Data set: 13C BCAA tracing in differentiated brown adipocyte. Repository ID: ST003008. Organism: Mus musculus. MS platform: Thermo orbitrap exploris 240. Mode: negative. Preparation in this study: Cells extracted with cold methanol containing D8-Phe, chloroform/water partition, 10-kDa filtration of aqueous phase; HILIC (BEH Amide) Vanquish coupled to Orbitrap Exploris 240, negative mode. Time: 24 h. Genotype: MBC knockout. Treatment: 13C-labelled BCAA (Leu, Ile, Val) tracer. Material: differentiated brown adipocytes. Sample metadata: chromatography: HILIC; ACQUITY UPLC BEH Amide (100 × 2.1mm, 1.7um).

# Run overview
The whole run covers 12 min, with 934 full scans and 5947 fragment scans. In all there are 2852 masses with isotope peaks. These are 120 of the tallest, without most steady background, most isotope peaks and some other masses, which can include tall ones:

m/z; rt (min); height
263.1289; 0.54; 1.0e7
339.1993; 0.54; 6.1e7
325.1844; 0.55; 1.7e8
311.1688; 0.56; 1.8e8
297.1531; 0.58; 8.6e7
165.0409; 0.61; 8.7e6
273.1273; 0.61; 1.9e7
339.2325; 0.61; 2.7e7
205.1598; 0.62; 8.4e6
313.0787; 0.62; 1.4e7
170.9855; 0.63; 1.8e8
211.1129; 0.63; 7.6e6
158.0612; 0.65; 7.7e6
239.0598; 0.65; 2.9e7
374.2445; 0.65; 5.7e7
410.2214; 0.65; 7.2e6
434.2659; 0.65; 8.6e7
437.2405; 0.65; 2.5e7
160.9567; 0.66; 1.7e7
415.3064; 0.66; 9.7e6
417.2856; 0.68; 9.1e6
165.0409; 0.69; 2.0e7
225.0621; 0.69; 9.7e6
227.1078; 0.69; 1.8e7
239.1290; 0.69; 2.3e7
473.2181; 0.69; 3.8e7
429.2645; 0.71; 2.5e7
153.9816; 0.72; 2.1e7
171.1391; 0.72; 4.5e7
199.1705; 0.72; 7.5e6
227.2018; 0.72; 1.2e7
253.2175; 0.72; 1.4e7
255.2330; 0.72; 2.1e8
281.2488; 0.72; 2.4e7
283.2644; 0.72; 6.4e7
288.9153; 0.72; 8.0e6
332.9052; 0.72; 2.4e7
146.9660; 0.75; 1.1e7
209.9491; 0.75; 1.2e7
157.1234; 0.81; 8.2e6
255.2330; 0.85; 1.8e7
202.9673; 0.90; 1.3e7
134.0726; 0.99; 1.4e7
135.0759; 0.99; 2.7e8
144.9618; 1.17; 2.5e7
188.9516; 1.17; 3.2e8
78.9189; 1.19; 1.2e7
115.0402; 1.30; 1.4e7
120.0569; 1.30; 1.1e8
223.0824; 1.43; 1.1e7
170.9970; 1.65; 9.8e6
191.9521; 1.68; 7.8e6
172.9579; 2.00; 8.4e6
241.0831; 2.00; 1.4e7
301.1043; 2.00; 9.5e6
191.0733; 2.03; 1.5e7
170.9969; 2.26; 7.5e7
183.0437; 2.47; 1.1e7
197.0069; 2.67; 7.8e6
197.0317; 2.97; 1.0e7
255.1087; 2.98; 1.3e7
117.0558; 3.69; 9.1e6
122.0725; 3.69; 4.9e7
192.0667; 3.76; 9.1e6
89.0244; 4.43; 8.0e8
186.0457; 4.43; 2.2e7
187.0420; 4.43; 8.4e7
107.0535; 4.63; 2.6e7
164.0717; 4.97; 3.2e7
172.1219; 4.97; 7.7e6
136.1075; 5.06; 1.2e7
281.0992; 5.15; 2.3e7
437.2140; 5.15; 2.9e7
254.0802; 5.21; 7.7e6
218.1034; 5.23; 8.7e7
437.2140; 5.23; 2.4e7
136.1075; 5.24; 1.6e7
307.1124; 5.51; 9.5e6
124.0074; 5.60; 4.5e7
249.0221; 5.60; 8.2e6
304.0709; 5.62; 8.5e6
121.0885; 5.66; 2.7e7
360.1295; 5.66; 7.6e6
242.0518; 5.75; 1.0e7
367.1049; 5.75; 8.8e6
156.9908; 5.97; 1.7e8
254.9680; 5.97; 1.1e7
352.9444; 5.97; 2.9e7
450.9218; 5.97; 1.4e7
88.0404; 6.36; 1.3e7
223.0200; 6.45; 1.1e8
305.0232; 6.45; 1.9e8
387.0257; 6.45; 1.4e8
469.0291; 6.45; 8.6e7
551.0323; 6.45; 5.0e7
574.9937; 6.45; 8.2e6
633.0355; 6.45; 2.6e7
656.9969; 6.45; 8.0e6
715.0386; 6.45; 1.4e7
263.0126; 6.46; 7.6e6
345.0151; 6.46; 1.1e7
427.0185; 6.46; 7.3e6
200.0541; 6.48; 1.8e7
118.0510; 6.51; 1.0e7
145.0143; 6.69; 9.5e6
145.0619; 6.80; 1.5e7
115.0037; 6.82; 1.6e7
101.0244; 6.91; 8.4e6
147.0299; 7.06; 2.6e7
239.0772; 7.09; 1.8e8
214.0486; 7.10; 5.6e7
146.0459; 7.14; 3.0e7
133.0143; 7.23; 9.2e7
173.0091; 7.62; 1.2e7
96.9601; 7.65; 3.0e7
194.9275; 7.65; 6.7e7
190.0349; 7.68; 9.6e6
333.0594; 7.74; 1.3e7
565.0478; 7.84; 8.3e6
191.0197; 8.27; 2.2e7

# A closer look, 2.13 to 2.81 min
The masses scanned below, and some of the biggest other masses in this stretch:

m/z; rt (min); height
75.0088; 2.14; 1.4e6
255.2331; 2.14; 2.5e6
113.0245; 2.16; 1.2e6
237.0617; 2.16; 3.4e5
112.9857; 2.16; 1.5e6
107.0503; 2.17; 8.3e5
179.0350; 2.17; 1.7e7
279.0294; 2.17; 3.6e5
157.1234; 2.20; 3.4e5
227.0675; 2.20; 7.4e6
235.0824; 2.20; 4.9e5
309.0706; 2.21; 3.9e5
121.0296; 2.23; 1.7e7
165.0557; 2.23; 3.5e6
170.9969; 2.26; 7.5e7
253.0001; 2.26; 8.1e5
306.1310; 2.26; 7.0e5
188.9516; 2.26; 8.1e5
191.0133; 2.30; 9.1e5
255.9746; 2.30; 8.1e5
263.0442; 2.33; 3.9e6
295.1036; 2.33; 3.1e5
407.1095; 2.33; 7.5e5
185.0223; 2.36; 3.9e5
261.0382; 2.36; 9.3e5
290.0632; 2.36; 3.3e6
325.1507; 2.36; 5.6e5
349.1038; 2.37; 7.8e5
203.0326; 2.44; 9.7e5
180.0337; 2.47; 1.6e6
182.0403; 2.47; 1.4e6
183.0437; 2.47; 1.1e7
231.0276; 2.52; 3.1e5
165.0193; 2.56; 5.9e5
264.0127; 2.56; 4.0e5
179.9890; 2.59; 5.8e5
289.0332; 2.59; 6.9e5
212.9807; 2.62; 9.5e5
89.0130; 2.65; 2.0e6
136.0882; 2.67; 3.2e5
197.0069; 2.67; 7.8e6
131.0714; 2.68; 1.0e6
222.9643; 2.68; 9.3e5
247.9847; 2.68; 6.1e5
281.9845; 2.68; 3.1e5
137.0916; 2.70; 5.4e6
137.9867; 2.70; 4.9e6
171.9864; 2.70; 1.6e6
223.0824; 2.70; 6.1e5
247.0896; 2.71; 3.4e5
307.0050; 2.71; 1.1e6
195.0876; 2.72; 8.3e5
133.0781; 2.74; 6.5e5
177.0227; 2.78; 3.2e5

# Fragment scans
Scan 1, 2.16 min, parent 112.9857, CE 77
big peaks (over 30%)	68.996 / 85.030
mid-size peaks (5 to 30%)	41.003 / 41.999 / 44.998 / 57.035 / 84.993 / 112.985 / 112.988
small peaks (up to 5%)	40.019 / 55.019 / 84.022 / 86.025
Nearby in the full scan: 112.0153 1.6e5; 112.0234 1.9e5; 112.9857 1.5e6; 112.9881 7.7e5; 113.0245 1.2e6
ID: Likely Trifluoroacetic acid, O=C(O)C(F)(F)F (C2HF3O2, [M-H]-). Likely class: Carboxylic acids and derivatives. The spectrum may be mixed.
Chance of each structure for C2HF3O2 [M-H]-:
- Trifluoroacetic acid, O=C(O)C(F)(F)F 79%
- none of these 21%
Peak formulas, by exact mass:
- 112.985: C2F3O2- precursor
- 68.996: CF3- loss of CO2

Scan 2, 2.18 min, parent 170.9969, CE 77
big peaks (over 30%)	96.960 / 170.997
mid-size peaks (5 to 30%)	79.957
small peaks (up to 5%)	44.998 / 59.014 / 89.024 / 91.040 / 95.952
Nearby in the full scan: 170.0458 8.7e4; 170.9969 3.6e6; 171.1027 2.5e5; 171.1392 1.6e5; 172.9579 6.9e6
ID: Ion formula C3H7O6S-; adduct and structure open. Likely class: Organic sulfuric acids and derivatives.
Peak formulas, by exact mass:
- 170.997: C3H7O6S- precursor
- 96.960: HO4S- loss of C3H6O2
- 59.014: C2H3O2-

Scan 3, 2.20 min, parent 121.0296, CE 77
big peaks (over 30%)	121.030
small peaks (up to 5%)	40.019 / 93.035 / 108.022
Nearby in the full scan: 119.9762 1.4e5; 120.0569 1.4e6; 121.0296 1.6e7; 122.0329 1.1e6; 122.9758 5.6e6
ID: Likely formula C7H6O2 ([M-H]-, ion C7H5O2-).
Peak formulas, by exact mass:
- 121.030: C7H5O2- precursor
- 108.022: C6H4O2-•
- 93.035: C6H5O- loss of CO

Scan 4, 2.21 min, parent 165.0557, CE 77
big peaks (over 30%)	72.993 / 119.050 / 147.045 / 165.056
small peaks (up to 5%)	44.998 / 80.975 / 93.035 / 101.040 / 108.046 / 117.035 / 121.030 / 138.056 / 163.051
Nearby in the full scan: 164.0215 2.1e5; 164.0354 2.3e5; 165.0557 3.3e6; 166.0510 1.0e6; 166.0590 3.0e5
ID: Ion formula C9H9O3-; adduct and structure open.
Peak formulas, by exact mass:
- 147.045: C9H7O2- loss of H2O
- 119.050: C8H7O- loss of CH2O2
- 72.993: C2HO3- loss of C7H8

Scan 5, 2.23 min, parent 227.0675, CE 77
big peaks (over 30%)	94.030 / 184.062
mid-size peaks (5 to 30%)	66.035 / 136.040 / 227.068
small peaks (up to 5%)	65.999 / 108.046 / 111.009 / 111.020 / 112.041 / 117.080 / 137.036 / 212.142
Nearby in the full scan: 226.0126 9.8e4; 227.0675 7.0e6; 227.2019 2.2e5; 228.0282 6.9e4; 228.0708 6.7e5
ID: Putatively deoxyuridine (C9H12N2O5, [M-H]-): O=c1ccn(C2CC(O)C(CO)O2)c(=O)[nH]1. Belongs to Nucleosides, nucleotides, and analogues / Pyrimidine nucleosides.
Peak formulas, by exact mass:
- 227.068: C9H11N2O5- precursor
- 184.062: C8H10NO4- loss of HNCO
- 137.036: C6H5N2O2- loss of C3H6O3
- 136.040: C7H6NO2- loss of C2H5NO3
- 112.041: C5H6NO2-
- 111.020: C4H3N2O2- (*n1ccc(=O)[nH]c1=O)
- 111.009: C5H3O3-
- 94.030: C5H4NO-
- 66.035: C4H4N-

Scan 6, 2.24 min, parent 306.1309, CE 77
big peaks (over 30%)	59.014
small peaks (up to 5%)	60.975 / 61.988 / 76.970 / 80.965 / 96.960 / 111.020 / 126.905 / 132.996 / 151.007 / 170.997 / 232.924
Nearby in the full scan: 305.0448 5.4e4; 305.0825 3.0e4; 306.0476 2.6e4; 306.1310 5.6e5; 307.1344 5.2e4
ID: Formula candidates: C11H20N3O7-, score 0.39. By mass alone: 59.014 C2H3O2-.

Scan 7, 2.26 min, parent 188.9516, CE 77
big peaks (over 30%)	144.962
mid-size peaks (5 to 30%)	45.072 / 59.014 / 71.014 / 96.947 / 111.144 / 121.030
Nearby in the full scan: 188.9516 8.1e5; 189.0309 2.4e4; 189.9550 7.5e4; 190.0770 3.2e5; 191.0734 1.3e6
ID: Likely formula C7H4Cl2O2 ([M-H]-, ion C7H3Cl2O2-). Likely class: Benzene and substituted derivatives.
Chance of each structure for C7H4Cl2O2 [M-H]-:
- 2,4-Dichlorobenzoic acid, O=C(O)c1ccc(Cl)cc1Cl 33%
- 2,6-dichlorobenzoic acid, O=C(O)c1c(Cl)cccc1Cl 12%
- 3,4-dichlorobenzoic acid, O=C(O)c1ccc(Cl)c(Cl)c1 7%
- 2,5-dichlorobenzoic acid, O=C(O)c1cc(Cl)ccc1Cl 7%
- 2,3-dichlorobenzoic acid, O=C(O)c1cccc(Cl)c1Cl 6%
- none of these 35%
Peak formulas, by exact mass:
- 144.962: C6H3Cl2- loss of CO2
- 71.014: C3H3O2-

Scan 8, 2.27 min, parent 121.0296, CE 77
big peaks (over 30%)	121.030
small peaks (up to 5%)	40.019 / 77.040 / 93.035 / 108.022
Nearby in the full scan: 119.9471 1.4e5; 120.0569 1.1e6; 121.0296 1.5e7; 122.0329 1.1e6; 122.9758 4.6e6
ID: Likely formula C7H6O2 ([M-H]-, ion C7H5O2-).
Chance of each structure for C7H6O2 [M-H]-:
- 2-Hydroxybenzaldehyde, O=Cc1ccccc1O 41%
- 3-Hydroxybenzaldehyde, O=Cc1cccc(O)c1 11%
- none of these 48%
Peak formulas, by exact mass:
- 121.030: C7H5O2- precursor
- 108.022: C6H4O2-•
- 93.035: C6H5O- loss of CO
- 77.040: C6H5- loss of CO2

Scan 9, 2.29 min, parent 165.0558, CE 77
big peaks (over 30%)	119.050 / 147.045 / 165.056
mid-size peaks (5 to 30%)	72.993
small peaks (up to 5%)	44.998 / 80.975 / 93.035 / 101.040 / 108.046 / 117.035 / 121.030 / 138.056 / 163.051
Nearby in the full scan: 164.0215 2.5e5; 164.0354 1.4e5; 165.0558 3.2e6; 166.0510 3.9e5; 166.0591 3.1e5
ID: Ion formula C9H9O3-; adduct and structure open.
Peak formulas, by exact mass:
- 147.045: C9H7O2- loss of H2O
- 119.050: C8H7O- loss of CH2O2
- 72.993: C2HO3- loss of C7H8

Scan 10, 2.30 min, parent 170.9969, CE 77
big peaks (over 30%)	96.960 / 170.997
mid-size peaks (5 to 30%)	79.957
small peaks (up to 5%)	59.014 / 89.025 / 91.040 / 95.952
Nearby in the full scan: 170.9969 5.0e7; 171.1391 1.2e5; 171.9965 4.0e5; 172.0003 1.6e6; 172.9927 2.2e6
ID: Ion formula C3H7O6S-; adduct and structure open. Likely class: Organic sulfuric acids and derivatives.
Peak formulas, by exact mass:
- 170.997: C3H7O6S- precursor
- 96.960: HO4S- loss of C3H6O2
- 59.014: C2H3O2-

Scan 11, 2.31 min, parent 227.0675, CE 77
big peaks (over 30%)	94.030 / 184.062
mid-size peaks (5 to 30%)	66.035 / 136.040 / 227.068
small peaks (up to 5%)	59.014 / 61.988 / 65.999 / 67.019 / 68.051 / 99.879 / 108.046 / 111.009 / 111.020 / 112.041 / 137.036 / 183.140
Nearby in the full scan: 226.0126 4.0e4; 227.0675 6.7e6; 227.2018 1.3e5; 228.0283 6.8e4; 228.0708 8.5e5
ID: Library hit: deoxyuridine; C9H12N2O5; [M-H]-; O=c1ccn(C2CC(O)C(CO)O2)c(=O)[nH]1. Class: Nucleosides, nucleotides, and analogues / Pyrimidine nucleosides.
Peak formulas, by exact mass:
- 227.068: C9H11N2O5- precursor
- 184.062: C8H10NO4- loss of HNCO
- 137.036: C6H5N2O2- loss of C3H6O3
- 136.040: C7H6NO2- loss of C2H5NO3
- 112.041: C5H6NO2-
- 111.020: C4H3N2O2- (*n1ccc(=O)[nH]c1=O)
- 111.009: C5H3O3-
- 94.030: C5H4NO-
- 66.035: C4H4N-

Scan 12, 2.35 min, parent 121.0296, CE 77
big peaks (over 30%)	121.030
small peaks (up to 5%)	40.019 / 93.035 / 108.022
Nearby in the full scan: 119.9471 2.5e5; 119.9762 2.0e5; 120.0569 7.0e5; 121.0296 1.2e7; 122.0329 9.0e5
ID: Likely formula C7H6O2 ([M-H]-, ion C7H5O2-).
Peak formulas, by exact mass:
- 121.030: C7H5O2- precursor
- 108.022: C6H4O2-•
- 93.035: C6H5O- loss of CO

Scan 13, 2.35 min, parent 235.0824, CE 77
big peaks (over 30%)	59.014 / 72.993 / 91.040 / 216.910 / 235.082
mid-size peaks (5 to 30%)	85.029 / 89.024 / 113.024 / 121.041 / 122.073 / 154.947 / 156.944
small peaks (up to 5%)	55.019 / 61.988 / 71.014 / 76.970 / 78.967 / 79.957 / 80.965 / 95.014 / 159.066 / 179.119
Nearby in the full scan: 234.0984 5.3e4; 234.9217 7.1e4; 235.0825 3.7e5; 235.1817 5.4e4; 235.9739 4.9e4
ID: Likely formula C9H16O7 ([M-H]-, ion C9H15O7-).
Peak formulas, by exact mass:
- 235.082: C9H15O7- precursor
- 113.024: C5H5O3-
- 91.040: C3H7O3-
- 89.024: C3H5O3-
- 85.029: C4H5O2-
- 72.993: C2HO3-
- 59.014: C2H3O2-

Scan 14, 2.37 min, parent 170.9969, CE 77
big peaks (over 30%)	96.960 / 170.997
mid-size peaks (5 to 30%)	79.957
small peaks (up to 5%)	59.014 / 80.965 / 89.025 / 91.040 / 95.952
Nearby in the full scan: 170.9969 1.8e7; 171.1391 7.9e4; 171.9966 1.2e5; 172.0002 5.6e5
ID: Ion formula C3H7O6S-; adduct and structure open. Likely class: Organic sulfuric acids and derivatives.
Peak formulas, by exact mass:
- 170.997: C3H7O6S- precursor
- 96.960: HO4S- loss of C3H6O2
- 59.014: C2H3O2-

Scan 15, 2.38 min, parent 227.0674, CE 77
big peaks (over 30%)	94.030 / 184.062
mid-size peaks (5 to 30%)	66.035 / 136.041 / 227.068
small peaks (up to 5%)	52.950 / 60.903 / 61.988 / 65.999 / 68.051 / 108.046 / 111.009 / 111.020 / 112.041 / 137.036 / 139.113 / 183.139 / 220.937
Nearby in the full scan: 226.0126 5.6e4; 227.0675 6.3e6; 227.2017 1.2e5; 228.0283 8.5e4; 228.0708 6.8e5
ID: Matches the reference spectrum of deoxyuridine. Formula C9H12N2O5, ion [M-H]-, structure O=c1ccn(C2CC(O)C(CO)O2)c(=O)[nH]1. Class: Nucleosides, nucleotides, and analogues / Pyrimidine nucleosides.
Peak formulas, by exact mass:
- 227.068: C9H11N2O5- precursor
- 184.062: C8H10NO4- loss of HNCO
- 137.036: C6H5N2O2- loss of C3H6O3
- 136.041: C7H6NO2- loss of C2H5NO3
- 112.041: C5H6NO2-
- 111.020: C4H3N2O2- (*n1ccc(=O)[nH]c1=O)
- 111.009: C5H3O3-
- 94.030: C5H4NO-
- 66.035: C4H4N-

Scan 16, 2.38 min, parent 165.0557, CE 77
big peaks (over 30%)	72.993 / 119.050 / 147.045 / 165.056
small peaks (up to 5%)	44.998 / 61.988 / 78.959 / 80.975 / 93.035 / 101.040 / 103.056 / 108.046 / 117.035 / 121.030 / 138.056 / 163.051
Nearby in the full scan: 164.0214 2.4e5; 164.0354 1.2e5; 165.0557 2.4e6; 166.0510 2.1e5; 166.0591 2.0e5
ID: Ion formula C9H9O3-; adduct and structure open.
Peak formulas, by exact mass:
- 147.045: C9H7O2- loss of H2O
- 119.050: C8H7O- loss of CH2O2
- 72.993: C2HO3- loss of C7H8

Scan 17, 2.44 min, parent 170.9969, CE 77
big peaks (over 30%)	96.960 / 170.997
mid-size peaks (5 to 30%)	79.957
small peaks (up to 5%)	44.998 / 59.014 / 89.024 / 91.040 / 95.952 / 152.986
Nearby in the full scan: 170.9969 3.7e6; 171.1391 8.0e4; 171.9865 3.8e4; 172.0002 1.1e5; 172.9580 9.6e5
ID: Ion formula C3H7O6S-; adduct and structure open. Likely class: Organic sulfuric acids and derivatives.
Peak formulas, by exact mass:
- 170.997: C3H7O6S- precursor
- 96.960: HO4S- loss of C3H6O2
- 89.024: C3H5O3- loss of H2O3S
- 59.014: C2H3O2-

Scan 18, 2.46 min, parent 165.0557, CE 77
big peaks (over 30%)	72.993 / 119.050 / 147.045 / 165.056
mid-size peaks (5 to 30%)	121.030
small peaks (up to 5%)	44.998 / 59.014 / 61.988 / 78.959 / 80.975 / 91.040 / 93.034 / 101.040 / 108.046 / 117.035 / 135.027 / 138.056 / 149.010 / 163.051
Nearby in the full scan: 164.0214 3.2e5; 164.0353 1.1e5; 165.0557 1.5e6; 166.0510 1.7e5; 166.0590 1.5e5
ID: Ion formula C9H9O3-; adduct and structure open.
Peak formulas, by exact mass:
- 147.045: C9H7O2- loss of H2O
- 121.030: C7H5O2- loss of C2H4O
- 119.050: C8H7O- loss of CH2O2
- 72.993: C2HO3- loss of C7H8

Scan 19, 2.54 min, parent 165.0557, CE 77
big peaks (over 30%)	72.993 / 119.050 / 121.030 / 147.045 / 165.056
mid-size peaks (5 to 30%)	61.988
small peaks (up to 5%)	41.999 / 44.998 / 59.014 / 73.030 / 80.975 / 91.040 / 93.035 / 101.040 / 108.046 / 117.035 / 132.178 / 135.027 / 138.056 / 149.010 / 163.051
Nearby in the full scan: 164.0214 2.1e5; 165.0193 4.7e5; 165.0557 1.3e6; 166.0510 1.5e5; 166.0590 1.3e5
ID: Ion formula C9H9O3-; adduct and structure open.
Peak formulas, by exact mass:
- 147.045: C9H7O2- loss of H2O
- 121.030: C7H5O2- loss of C2H4O
- 119.050: C8H7O- loss of CH2O2
- 72.993: C2HO3- loss of C7H8

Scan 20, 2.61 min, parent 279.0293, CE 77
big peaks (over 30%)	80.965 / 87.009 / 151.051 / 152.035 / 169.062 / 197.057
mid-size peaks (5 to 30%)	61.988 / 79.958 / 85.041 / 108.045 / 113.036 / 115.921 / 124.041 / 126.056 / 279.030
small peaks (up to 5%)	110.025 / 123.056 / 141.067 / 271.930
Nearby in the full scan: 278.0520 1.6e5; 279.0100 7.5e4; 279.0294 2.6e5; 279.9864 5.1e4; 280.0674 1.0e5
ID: Precursor ion composition C8H11N2O7S-; no structure assigned.
Peak formulas, by exact mass:
- 279.030: C8H11N2O7S- precursor
- 197.057: C8H9N2O4- loss of H2O3S
- 169.062: C7H9N2O3-
- 152.035: C7H6NO3-
- 151.051: C7H7N2O2-
- 126.056: C6H8NO2-
- 124.041: C6H6NO2-
- 123.056: C6H7N2O-
- 113.036: C4H5N2O2-
- 110.025: C5H4NO2-
- 108.045: C6H6NO-
- 87.009: C3H3O3-
- 85.041: C3H5N2O-
- 80.965: HO3S-

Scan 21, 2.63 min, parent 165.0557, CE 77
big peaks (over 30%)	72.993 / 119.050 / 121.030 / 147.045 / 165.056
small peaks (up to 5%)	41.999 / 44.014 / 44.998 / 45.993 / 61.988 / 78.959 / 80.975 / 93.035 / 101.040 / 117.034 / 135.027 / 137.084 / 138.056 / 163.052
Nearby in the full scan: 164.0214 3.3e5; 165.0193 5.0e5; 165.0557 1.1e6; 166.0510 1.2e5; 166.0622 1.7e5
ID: Ion formula C9H9O3-; adduct and structure open.
Peak formulas, by exact mass:
- 147.045: C9H7O2- loss of H2O
- 121.030: C7H5O2- loss of C2H4O
- 119.050: C8H7O- loss of CH2O2
- 72.993: C2HO3- loss of C7H8

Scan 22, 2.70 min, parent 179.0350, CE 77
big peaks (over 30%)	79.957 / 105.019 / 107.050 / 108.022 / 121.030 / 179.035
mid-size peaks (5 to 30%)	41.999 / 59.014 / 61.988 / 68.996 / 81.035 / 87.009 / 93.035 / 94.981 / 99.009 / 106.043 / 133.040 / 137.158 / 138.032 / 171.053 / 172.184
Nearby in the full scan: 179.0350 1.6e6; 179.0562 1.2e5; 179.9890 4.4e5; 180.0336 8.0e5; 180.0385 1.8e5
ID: Ion formula C9H7O4-; adduct and structure open.
Peak formulas, by exact mass:
- 179.035: C9H7O4- precursor
- 138.032: C7H6O3-•
- 121.030: C7H5O2- loss of C2H2O2
- 108.022: C6H4O2-•
- 107.050: C7H7O- loss of C2O3
- 106.043: C7H6O-•
- 99.009: C4H3O3- loss of C5H4O
- 93.035: C6H5O- loss of C3H2O3
- 87.009: C3H3O3- loss of C6H4O
- 81.035: C5H5O- loss of C4H2O3
- 59.014: C2H3O2-

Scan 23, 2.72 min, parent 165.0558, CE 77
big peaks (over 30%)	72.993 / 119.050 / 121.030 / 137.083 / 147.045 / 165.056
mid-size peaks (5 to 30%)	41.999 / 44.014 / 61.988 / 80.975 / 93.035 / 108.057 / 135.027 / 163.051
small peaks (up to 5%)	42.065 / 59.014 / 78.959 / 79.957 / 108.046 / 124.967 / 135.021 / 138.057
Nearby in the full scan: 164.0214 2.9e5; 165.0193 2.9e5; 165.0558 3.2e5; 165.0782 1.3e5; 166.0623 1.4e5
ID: Ion formula C9H9O3-; adduct and structure open.
Peak formulas, by exact mass:
- 147.045: C9H7O2- loss of H2O
- 121.030: C7H5O2- loss of C2H4O
- 119.050: C8H7O- loss of CH2O2
- 93.035: C6H5O- loss of C3H4O2
- 72.993: C2HO3- loss of C7H8

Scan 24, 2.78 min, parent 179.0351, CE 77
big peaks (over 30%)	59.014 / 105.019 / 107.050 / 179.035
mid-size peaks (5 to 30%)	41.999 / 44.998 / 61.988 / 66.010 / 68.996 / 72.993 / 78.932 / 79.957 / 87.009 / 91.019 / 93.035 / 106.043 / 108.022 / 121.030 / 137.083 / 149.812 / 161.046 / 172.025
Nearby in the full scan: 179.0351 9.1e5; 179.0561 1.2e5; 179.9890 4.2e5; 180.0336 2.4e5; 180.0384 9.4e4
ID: Ion formula C9H7O4-; adduct and structure open.
Peak formulas, by exact mass:
- 179.035: C9H7O4- precursor
- 121.030: C7H5O2- loss of C2H2O2
- 108.022: C6H4O2-•
- 107.050: C7H7O- loss of C2O3
- 106.043: C7H6O-•
- 93.035: C6H5O- loss of C3H2O3
- 87.009: C3H3O3- loss of C6H4O
- 72.993: C2HO3-
- 59.014: C2H3O2-
- 44.998: CHO2-

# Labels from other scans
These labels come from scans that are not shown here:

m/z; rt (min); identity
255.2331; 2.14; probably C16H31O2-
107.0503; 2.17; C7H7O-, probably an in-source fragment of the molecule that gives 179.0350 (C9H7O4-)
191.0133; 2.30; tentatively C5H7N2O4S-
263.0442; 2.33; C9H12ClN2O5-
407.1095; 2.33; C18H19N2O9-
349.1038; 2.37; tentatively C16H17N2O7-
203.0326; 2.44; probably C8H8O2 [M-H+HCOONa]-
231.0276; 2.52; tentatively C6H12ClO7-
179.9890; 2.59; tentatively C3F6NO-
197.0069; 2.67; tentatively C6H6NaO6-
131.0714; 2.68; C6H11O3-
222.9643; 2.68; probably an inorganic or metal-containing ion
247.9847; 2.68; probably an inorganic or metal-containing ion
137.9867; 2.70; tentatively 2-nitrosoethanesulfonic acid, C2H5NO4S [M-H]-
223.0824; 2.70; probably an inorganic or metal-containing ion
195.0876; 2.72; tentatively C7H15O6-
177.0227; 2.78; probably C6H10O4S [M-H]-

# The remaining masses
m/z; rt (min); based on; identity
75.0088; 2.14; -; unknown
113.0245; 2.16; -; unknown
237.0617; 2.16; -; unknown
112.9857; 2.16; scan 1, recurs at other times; likely Trifluoroacetic acid, C2HF3O2 [M-H]- (the spectrum may be mixed), usually a lab contaminant (perhaps background, or a peak's tail)
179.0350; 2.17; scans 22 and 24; C9H7O4-
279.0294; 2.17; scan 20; C8H11N2O7S-
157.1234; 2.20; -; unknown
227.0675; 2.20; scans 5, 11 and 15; putatively deoxyuridine, C9H12N2O5 [M-H]-
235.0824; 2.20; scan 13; probably C9H16O7 [M-H]-
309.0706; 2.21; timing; probably [M-H+CH3COONa]- of the molecule that gives 227.0675 (putatively deoxyuridine)
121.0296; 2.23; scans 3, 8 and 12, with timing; C7H5O2-, probably an in-source fragment of the molecule that gives 179.0350 (C9H7O4-)
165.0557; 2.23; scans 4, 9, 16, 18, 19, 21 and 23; C9H9O3-
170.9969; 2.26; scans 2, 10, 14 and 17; C3H7O6S-
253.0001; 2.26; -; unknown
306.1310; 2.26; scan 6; unknown
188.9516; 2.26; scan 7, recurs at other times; probably C7H4Cl2O2 [M-H]- (perhaps background, or a peak's tail)
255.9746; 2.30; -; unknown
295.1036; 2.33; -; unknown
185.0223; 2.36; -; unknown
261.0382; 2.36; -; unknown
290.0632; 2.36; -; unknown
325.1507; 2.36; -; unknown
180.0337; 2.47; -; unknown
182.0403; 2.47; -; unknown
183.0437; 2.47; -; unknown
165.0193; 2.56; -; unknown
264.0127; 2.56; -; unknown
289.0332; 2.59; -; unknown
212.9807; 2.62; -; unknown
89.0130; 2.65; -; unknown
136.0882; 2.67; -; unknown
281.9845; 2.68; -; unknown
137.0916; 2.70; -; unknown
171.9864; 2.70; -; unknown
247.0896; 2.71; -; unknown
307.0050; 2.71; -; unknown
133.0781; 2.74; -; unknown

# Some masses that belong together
- At 2.20 min, 2 masses probably come from one molecule, putatively deoxyuridine (C9H12N2O5): 227.0675 [M-H]- and 309.0706 [M-H+CH3COONa]-.